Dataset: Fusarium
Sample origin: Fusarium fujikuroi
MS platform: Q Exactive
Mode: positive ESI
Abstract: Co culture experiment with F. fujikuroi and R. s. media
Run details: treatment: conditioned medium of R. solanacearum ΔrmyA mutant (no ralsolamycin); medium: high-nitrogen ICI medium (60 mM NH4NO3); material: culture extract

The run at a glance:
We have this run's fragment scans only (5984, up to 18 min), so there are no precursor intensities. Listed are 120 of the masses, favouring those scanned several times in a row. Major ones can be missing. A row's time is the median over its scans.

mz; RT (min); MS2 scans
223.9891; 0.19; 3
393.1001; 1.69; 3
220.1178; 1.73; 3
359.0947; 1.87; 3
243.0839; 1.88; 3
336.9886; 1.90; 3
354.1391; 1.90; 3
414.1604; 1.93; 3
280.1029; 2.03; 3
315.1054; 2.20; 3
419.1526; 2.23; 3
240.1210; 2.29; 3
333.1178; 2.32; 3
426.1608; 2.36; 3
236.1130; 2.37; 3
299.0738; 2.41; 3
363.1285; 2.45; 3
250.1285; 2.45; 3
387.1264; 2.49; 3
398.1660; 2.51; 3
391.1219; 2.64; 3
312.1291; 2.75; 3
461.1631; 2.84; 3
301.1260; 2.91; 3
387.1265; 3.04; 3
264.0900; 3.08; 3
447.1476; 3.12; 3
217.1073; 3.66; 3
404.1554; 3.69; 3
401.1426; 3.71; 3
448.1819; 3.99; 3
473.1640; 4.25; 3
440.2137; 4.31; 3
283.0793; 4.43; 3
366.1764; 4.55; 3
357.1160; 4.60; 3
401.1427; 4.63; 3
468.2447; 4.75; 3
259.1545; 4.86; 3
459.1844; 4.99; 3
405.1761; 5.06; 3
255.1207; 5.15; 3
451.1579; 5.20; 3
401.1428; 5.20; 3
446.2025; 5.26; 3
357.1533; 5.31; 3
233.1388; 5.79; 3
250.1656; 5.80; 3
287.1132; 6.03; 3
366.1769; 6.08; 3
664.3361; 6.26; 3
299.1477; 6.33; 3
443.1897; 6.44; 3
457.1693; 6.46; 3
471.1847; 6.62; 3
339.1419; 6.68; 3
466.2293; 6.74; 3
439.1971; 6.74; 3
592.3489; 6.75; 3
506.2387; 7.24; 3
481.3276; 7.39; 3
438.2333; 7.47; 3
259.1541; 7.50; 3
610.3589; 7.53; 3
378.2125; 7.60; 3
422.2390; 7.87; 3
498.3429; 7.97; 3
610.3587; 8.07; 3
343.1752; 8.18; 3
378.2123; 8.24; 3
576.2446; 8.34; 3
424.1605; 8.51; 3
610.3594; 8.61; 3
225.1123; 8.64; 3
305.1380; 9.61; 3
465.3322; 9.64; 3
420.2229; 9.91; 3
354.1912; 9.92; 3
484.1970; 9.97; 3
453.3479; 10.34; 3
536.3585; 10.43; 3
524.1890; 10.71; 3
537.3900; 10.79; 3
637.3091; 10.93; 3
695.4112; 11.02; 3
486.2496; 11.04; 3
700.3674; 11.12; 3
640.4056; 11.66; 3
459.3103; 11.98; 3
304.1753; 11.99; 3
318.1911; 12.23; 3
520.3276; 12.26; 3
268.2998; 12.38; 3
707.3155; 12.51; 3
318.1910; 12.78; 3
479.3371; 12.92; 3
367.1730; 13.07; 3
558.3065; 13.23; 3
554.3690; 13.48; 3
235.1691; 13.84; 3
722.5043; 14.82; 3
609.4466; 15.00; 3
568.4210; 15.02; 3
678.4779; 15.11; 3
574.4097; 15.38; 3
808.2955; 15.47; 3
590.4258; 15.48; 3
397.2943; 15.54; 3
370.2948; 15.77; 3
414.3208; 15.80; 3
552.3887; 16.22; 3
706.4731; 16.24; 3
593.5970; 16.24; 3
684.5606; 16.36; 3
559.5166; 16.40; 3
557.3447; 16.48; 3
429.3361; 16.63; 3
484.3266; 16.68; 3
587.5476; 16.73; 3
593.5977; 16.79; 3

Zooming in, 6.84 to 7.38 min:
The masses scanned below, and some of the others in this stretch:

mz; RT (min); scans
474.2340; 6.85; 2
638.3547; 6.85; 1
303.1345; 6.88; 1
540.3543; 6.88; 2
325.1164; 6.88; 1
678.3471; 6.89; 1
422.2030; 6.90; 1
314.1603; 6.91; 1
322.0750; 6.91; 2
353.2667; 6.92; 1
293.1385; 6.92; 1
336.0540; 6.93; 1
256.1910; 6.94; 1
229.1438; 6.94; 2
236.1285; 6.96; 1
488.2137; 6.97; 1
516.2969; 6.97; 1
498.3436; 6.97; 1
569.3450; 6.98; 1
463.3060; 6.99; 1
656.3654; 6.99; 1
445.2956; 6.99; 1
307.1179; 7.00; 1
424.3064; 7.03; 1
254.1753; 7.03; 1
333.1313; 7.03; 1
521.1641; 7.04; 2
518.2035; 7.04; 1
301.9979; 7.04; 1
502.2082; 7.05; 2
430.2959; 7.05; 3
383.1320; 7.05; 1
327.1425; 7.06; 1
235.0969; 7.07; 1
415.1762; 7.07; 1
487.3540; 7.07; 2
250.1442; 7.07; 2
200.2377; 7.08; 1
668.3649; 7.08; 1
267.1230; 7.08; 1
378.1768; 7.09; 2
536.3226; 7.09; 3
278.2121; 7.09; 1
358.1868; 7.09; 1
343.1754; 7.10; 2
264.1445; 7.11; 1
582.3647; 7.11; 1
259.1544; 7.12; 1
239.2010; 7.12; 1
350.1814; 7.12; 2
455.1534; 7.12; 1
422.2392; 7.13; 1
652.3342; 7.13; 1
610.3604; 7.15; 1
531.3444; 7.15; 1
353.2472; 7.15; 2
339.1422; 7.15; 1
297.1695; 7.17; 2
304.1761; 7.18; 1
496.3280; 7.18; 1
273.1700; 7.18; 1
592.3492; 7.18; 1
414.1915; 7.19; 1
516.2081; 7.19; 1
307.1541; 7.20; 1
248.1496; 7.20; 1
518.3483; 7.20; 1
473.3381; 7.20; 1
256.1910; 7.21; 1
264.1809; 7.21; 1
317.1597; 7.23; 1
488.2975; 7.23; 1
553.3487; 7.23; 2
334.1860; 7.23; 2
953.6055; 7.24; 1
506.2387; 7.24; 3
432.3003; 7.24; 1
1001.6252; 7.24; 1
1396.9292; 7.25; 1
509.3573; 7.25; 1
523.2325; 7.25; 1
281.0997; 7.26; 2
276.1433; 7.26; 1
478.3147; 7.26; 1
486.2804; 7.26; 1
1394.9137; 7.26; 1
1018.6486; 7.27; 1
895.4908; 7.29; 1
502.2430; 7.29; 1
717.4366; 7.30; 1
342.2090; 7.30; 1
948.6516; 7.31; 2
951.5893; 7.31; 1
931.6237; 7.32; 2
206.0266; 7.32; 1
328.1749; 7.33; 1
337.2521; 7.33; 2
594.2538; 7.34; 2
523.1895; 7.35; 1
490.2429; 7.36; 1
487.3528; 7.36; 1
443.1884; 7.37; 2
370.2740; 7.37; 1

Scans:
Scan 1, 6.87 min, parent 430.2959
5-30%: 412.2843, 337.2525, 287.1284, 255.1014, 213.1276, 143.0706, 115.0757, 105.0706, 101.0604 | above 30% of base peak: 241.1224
Ion formula probably C26H40NO4+.
Annotated peaks:
101.0604 C5H9O2+
105.0706 C8H9+
115.0757 C6H11O2+
213.1276 C15H17O+
241.1224 C16H17O2+
287.1284 C17H19O4+
337.2525 C24H33O+
412.2843 C26H38NO3+

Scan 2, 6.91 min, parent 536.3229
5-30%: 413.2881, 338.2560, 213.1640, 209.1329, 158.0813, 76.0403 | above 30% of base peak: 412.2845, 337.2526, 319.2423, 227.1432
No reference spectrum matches. No confident formula. By mass alone: 76.0403 C2H6NO2+.

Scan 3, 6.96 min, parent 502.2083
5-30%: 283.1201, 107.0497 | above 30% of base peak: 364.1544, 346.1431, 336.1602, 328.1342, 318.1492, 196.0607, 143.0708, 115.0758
Ion formula probably C26H32NO9+. This scan alone may not settle the call.
Annotated peaks:
107.0497 C7H7O+
115.0758 C6H11O2+
196.0607 C9H10NO4+
283.1201 C14H19O6+
318.1492 C21H20NO2+
336.1602 C21H22NO3+
346.1431 C19H22O6+•
364.1544 C22H22NO4+

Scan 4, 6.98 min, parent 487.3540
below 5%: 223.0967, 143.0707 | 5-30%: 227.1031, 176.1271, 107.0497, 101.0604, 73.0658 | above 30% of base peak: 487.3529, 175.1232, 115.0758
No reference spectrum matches. Tentative formulas, best first: C29H47N2O4+, score 0.13. By mass alone: 101.0604 C5H9O2+, 73.0658 C4H9O+.

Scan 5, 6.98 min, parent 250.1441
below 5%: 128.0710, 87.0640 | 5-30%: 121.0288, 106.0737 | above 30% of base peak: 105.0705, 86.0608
Ion formula probably C14H20NO3+.
Annotated peaks:
86.0608 C4H8NO+
105.0705 C8H9+
121.0288 C7H5O2+

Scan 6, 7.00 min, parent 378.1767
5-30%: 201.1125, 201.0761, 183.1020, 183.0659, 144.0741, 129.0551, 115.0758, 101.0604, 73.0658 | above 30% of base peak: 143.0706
Ion formula probably C16H28NO9+.
Annotated peaks:
73.0658 C4H9O+
101.0604 C5H9O2+
115.0758 C6H11O2+
129.0551 C6H9O3+
183.0659 C9H11O4+
183.1020 C10H15O3+
201.0761 C9H13O5+
201.1125 C10H17O4+

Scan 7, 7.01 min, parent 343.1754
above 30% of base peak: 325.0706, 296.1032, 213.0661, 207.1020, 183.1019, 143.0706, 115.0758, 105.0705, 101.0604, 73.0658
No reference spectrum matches. Tentative formulas, best first: C17H27O7+, score 0.39. By mass alone: 105.0705 C8H9+, 101.0604 C5H9O2+, 73.0658 C4H9O+.

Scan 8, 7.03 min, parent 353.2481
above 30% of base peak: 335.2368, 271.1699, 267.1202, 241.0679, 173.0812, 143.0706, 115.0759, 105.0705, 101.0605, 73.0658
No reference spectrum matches. No confident formula. By mass alone: 105.0705 C8H9+, 101.0605 C5H9O2+, 73.0658 C4H9O+.

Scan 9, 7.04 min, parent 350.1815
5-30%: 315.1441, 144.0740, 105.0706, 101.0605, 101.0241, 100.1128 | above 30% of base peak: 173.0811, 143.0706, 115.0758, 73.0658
C15H28NO8+; most likely C15H24O8 as [M+NH4]+. No structure assigned.
Annotated peaks:
73.0658 C4H9O+
101.0241 C4H5O3+
101.0605 C5H9O2+
105.0706 C8H9+
115.0758 C6H11O2+
173.0811 C8H13O4+
315.1441 C15H23O7+

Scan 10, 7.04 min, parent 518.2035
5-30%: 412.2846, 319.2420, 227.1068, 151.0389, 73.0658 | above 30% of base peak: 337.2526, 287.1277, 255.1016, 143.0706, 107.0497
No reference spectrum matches. Tentative formulas, best first: C26H32NO10+, score 0.23. By mass alone: 73.0658 C4H9O+.

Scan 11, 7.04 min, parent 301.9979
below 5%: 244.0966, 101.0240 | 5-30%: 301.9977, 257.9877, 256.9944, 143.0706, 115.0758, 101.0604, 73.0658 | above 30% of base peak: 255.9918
Ion formula probably C12H10Cl2NO4+.

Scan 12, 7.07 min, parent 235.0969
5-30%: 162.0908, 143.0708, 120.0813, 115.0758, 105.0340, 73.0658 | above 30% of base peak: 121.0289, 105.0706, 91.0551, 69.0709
Level 4: C13H14O4 | [M+H]+.
Annotated peaks:
69.0709 C5H9+
73.0658 C4H9O+
91.0551 C7H7+
105.0340 C7H5O+
105.0706 C8H9+
115.0758 C6H11O2+
121.0289 C7H5O2+

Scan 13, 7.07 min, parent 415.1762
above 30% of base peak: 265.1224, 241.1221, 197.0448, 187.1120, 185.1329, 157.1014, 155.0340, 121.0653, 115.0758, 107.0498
Probably not a sample metabolite as such: calcium adduct ion, CaC14H34N3O6Cl+.

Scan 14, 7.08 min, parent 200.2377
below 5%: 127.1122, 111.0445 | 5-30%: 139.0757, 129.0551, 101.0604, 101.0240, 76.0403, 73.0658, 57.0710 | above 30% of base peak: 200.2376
Ion formula probably C13H30N+. The call may need more than this one scan.

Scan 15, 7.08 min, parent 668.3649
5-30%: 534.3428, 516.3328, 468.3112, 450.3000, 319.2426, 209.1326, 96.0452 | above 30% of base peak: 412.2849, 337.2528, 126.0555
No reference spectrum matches. Tentative formulas, best first: C34H54NO12+, score 0.21. By mass alone: 96.0452 C5H6NO+.

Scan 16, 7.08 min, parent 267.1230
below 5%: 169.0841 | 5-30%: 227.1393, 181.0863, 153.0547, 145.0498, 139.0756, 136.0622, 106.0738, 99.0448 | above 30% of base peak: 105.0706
C14H19O5+; most likely C14H18O5 as [M+H]+. No structure assigned.
Annotated peaks:
99.0448 C5H7O2+
105.0706 C8H9+
139.0756 C8H11O2+
145.0498 C6H9O4+
153.0547 C8H9O3+
181.0863 C10H13O3+

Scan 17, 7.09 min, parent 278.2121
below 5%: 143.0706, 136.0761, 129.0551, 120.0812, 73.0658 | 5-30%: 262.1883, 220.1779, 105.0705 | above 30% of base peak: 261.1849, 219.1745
Ion formula probably C17H28NO2+.
Annotated peaks:
105.0705 C8H9+
219.1745 C15H23O+
261.1849 C17H25O2+

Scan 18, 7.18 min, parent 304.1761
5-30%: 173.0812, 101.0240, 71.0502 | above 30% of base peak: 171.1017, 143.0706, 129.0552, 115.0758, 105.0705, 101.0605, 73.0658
Ion formula probably C14H26NO6+. The call may need more than this one scan.
Annotated peaks:
71.0502 C4H7O+
73.0658 C4H9O+
101.0240 C4H5O3+
101.0605 C5H9O2+
105.0705 C8H9+
115.0758 C6H11O2+
129.0552 C6H9O3+
171.1017 C9H15O3+
173.0812 C8H13O4+

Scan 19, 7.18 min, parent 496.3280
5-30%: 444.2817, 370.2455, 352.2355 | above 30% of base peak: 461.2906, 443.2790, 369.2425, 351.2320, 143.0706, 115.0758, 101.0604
Ion formula probably C27H46NO7+.
Annotated peaks:
101.0604 C5H9O2+
115.0758 C6H11O2+
351.2320 C24H31O2+
369.2425 C24H33O3+
443.2790 C27H39O5+
461.2906 C27H41O6+
Chance of each structure for C27H42O7 [M+NH4]+:
0.13 COC(=O)CCC(C)C1CCC2C3C(=O)C(O)C4CC(O)CCC4(C)C3CC(OC(C)=O)C12C
0.87 other

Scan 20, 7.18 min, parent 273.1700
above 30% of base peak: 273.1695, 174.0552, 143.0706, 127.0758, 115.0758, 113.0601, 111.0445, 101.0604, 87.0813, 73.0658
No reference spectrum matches. No confident formula. By mass alone: 101.0604 C5H9O2+, 87.0813 C5H11O+, 73.0658 C4H9O+.

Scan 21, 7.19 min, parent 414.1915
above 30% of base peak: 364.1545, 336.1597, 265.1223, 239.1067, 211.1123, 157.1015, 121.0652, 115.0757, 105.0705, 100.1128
C23H28NO6+; most likely C23H27NO6 as [M+H]+. No structure assigned.
Annotated peaks:
100.1128 C6H14N+
105.0705 C8H9+
115.0757 C6H11O2+
121.0652 C8H9O+
157.1015 C12H13+
211.1123 C15H15O+
239.1067 C16H15O2+
265.1223 C18H17O2+
336.1597 C21H22NO3+
364.1545 C22H22NO4+

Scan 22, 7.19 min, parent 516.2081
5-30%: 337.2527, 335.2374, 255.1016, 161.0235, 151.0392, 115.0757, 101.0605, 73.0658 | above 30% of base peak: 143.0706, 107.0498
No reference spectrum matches. No confident formula. By mass alone: 101.0605 C5H9O2+, 73.0658 C4H9O+.

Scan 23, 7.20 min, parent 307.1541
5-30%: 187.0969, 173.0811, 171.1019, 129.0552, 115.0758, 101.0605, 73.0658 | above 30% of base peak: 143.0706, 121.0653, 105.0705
C17H23O5+; most likely C17H22O5 as [M+H]+. No structure assigned.
Annotated peaks:
73.0658 C4H9O+
101.0605 C5H9O2+
105.0705 C8H9+
115.0758 C6H11O2+
121.0653 C8H9O+
129.0552 C6H9O3+
171.1019 C9H15O3+
173.0811 C8H13O4+
187.0969 C9H15O4+

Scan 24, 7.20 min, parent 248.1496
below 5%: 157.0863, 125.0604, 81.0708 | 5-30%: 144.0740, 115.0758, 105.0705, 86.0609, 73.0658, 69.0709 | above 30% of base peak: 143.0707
Ion formula probably C11H22NO5+.
Annotated peaks:
69.0709 C5H9+
73.0658 C4H9O+
105.0705 C8H9+
115.0758 C6H11O2+

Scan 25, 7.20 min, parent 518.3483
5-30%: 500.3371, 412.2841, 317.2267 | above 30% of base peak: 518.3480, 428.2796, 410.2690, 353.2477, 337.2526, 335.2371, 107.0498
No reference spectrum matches. No confident formula.

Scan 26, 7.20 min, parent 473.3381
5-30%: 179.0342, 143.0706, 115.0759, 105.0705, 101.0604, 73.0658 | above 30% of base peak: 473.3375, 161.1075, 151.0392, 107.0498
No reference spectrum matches. Tentative formulas, best first: C28H45N2O4+, score 0.61. Under C28H45N2O4+: fragments: 179.0342 C9H7O4+, 161.1075 C10H13N2+, 151.0392 C8H7O3+, 115.0759 C6H11O2+, 107.0498 C7H7O+, 105.0705 C8H9+, 101.0604 C5H9O2+, 73.0658 C4H9O+.

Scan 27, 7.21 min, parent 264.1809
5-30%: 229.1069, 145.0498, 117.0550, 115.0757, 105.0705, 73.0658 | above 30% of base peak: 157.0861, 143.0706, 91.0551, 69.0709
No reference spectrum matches. Tentative formulas, best first: C12H26NO5+, score 0.52. The first would be C12H22O5 as [M+NH4]+. Under C12H26NO5+: assigned product ions: 145.0498 C6H9O4+, 117.0550 C5H9O3+, 115.0757 C6H11O2+, 105.0705 C8H9+, 91.0551 C7H7+, 73.0658 C4H9O+, 69.0709 C5H9+.

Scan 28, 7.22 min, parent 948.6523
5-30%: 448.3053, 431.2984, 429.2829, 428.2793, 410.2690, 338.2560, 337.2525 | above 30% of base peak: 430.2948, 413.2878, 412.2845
[2M+NH4]+ of C26H43NO6; probably glycocholic acid, CC(CCC(=O)NCC(=O)O)C1CCC2C3C(O)CC4CC(O)CCC4(C)C3CC(O)C12C or a near isomer. Class: Steroids and steroid derivatives. Another ion of the same compound would help confirm this.

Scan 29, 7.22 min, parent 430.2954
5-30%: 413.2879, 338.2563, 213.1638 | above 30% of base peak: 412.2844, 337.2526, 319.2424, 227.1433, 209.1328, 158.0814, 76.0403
Ion formula C26H40NO4+; adduct and structure open. Class: Steroids and steroid derivatives.
Annotated peaks:
76.0403 C2H6NO2+
158.0814 C7H12NO3+
209.1328 C16H17+
213.1638 C16H21+
227.1433 C16H19O+
319.2424 C24H31+
337.2526 C24H33O+
412.2844 C26H38NO3+

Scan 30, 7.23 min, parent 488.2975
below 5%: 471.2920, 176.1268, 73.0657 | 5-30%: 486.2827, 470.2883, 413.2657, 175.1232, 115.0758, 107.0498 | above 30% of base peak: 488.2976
Ion formula C26H43NNaO6+; adduct and structure open.

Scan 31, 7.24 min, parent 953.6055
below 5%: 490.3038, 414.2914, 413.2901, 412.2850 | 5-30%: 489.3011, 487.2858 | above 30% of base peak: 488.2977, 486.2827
Comes out with scan 28, and together they fit one molecule, C26H43NO6, as [2M+NH4]+ there and [2M+Na]+ here. That would make the ion C52H86N2NaO12+.

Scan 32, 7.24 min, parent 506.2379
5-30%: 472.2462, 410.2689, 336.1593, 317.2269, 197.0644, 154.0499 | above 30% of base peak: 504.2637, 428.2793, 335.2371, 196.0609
C26H36NO9+; most likely C26H35NO9 as [M+H]+. No structure assigned.
Annotated peaks:
154.0499 C7H8NO3+
196.0609 C9H10NO4+
317.2269 C24H29+
335.2371 C24H31O+
336.1593 C18H24O6+•

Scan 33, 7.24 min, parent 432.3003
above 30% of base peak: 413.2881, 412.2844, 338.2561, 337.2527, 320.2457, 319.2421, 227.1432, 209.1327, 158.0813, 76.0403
Ion formula probably C26H40NO4+. What was isolated is the M+2 isotope of that ion.

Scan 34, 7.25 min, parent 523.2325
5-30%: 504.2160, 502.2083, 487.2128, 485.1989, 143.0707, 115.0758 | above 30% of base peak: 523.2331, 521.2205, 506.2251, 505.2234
Ion formula probably C30H35O8+.
Annotated peaks:
115.0758 C6H11O2+
487.2128 C30H31O6+
504.2160 C30H32O7+•
505.2234 C30H33O7+
523.2331 precursor

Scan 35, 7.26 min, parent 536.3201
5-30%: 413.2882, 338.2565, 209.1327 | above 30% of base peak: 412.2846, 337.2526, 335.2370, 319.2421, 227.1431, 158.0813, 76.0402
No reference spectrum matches. Tentative formulas, best first: C27H47NNaO8+, score 0.10. By mass alone: 76.0402 C2H6NO2+.

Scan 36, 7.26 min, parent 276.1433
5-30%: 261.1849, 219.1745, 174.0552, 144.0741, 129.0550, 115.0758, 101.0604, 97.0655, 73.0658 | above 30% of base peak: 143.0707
Ion formula probably C12H22NO6+. The call may need more than this one scan.
Annotated peaks:
73.0658 C4H9O+
97.0655 C6H9O+
101.0604 C5H9O2+
115.0758 C6H11O2+
129.0550 C6H9O3+
174.0552 C10H8NO2+

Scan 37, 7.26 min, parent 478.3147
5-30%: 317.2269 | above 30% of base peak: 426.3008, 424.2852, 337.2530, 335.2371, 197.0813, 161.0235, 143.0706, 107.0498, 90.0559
C27H44NO6+; most likely C27H43NO6 as [M+H]+. No structure assigned. Class: Steroids and steroid derivatives.
Annotated peaks:
90.0559 C3H8NO2+
107.0498 C7H7O+
161.0235 C9H5O3+
197.0813 C10H13O4+
317.2269 C24H29+
335.2371 C24H31O+
337.2530 C24H33O+
424.2852 C27H38NO3+

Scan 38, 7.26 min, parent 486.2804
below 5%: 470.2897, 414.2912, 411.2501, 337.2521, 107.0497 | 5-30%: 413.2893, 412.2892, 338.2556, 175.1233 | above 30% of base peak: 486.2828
Ion formula probably C26H41NNaO6+. Another ion of the same compound would help confirm this.

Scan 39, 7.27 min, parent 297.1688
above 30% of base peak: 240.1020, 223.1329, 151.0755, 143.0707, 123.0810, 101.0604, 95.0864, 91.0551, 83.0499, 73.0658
Ion formula probably C16H25O5+. The call may need more than this one scan.
Annotated peaks:
73.0658 C4H9O+
83.0499 C5H7O+
91.0551 C7H7+
95.0864 C7H11+
101.0604 C5H9O2+
123.0810 C8H11O+
151.0755 C9H11O2+
223.1329 C13H19O3+

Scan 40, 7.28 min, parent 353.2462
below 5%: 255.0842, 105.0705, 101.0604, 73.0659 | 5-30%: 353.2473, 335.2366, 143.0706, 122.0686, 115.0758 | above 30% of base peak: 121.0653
Ion formula probably C24H33O2+. The call may need more than this one scan.
Annotated peaks:
73.0659 C4H9O+
101.0604 C5H9O2+
105.0705 C8H9+
115.0758 C6H11O2+
121.0653 C8H9O+
335.2366 C24H31O+
353.2473 precursor

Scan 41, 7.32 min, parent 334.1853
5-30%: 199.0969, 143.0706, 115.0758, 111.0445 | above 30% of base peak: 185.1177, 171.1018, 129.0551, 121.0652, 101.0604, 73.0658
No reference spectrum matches. Tentative formulas, best first: C15H28NO7+, score 0.66. Under C15H28NO7+: assigned product ions: 199.0969 C10H15O4+, 185.1177 C10H17O3+, 171.1018 C9H15O3+, 129.0551 C6H9O3+, 121.0652 C8H9O+, 115.0758 C6H11O2+, 111.0445 C6H7O2+, 101.0604 C5H9O2+, 73.0658 C4H9O+.

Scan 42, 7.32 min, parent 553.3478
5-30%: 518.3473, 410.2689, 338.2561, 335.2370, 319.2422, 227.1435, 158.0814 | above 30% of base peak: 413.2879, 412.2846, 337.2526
Ion formula probably C29H49N2O8+.

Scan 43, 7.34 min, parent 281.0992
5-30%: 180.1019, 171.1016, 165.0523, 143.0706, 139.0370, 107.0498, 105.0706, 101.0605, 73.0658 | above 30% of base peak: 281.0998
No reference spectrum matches. No confident formula. By mass alone: 107.0498 C7H7O+, 105.0706 C8H9+, 101.0605 C5H9O2+, 73.0658 C4H9O+.

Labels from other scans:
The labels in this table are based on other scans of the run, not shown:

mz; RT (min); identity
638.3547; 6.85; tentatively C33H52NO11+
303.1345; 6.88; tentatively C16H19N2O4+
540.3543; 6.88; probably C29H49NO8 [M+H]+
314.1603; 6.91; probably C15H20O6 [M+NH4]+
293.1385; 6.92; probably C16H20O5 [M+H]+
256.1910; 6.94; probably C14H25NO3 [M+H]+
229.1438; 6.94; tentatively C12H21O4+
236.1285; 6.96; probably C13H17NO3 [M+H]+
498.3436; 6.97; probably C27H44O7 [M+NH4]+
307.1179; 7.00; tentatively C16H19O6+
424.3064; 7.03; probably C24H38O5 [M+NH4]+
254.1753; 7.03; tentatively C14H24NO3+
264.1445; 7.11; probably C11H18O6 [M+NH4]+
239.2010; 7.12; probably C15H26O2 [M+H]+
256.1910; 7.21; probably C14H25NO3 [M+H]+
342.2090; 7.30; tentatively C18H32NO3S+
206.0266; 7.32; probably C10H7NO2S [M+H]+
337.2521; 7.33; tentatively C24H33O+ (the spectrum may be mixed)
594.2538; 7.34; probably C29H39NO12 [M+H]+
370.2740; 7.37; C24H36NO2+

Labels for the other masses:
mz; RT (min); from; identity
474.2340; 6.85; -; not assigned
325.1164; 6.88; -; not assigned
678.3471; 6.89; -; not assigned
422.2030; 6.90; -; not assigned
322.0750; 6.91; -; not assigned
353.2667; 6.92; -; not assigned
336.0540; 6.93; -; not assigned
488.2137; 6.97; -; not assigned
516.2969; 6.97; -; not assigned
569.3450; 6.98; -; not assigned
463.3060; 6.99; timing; probably [M+H-H2O]+ of the molecule that gives 498.3436 (C27H44O7)
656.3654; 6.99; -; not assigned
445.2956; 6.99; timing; probably [M+H-2H2O]+ of the molecule that gives 498.3436 (C27H44O7)
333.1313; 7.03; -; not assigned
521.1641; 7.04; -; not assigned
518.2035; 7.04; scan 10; not assigned
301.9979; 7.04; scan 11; tentatively C12H10Cl2NO4+
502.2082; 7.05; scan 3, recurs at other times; tentatively C26H32NO9+ (perhaps background, or a peak's tail)
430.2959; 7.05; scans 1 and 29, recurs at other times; tentatively C26H40NO4+ (perhaps background, or a peak's tail)
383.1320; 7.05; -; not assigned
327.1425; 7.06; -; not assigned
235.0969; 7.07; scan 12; probably C13H14O4 [M+H]+
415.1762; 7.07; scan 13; probably a calcium adduct ion
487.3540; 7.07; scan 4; not assigned
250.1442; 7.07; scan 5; tentatively C14H20NO3+
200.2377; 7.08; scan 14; tentatively C13H30N+
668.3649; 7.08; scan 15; not assigned
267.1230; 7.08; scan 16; probably C14H18O5 [M+H]+
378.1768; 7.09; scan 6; tentatively C16H28NO9+
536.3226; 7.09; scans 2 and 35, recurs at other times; not assigned (perhaps background, or a peak's tail)
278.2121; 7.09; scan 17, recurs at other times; tentatively C17H28NO2+ (perhaps background, or a peak's tail)
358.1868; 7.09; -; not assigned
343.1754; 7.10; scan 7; not assigned
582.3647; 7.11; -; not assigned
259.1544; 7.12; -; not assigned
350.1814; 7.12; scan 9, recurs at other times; probably C15H24O8 [M+NH4]+ (perhaps background, or a peak's tail)
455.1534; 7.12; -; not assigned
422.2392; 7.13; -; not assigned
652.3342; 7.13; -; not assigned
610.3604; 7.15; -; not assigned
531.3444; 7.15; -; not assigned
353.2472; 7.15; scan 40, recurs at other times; tentatively C24H33O2+ (perhaps background, or a peak's tail)
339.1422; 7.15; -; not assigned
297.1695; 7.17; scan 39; tentatively C16H25O5+
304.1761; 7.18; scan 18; tentatively C14H26NO6+
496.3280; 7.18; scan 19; tentatively C27H46NO7+
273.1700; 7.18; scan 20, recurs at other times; not assigned (perhaps background, or a peak's tail)
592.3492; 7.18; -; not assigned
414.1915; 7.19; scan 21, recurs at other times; probably C23H27NO6 [M+H]+ (perhaps background, or a peak's tail)
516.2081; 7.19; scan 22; not assigned
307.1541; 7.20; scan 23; probably C17H22O5 [M+H]+
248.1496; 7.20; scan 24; tentatively C11H22NO5+
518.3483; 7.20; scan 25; not assigned
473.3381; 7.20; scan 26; not assigned
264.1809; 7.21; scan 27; not assigned
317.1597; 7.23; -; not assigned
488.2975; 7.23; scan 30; probably C26H43NNaO6+
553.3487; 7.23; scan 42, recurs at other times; tentatively C29H49N2O8+ (perhaps background, or a peak's tail)
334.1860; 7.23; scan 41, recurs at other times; not assigned (perhaps background, or a peak's tail)
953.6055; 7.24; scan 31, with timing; probably [2M+Na]+ of the molecule that gives 948.6516 (likely glycocholic acid or an isomer)
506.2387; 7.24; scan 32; probably C26H35NO9 [M+H]+
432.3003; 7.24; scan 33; perhaps an isotope peak of C26H40NO4+
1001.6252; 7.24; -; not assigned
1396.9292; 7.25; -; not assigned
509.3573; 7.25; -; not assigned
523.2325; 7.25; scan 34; tentatively C30H35O8+
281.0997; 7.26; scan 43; not assigned
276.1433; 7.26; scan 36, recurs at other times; tentatively C12H22NO6+ (perhaps background, or a peak's tail)
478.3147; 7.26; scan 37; probably C27H43NO6 [M+H]+
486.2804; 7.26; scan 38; tentatively C26H41NNaO6+
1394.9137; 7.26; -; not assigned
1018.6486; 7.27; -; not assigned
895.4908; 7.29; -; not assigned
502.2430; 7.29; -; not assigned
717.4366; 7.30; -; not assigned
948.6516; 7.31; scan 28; likely glycocholic acid or an isomer, C26H43NO6 [2M+NH4]+
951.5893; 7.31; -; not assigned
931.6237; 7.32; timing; probably [2M+H]+ of the molecule that gives 948.6516 (likely glycocholic acid or an isomer)
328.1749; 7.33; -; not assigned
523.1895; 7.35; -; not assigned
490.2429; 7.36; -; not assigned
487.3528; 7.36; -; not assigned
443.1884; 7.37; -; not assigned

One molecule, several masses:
- At 6.97 min, 3 masses probably come from one molecule, C27H44O7: 498.3436 [M+NH4]+, 463.3060 [M+H-H2O]+ and 445.2956 [M+H-2H2O]+.
- At 7.31 min, 3 masses probably come from one molecule, likely glycocholic acid or an isomer (C26H43NO6): 948.6516 [2M+NH4]+, 931.6237 [2M+H]+ and 953.6055 [2M+Na]+.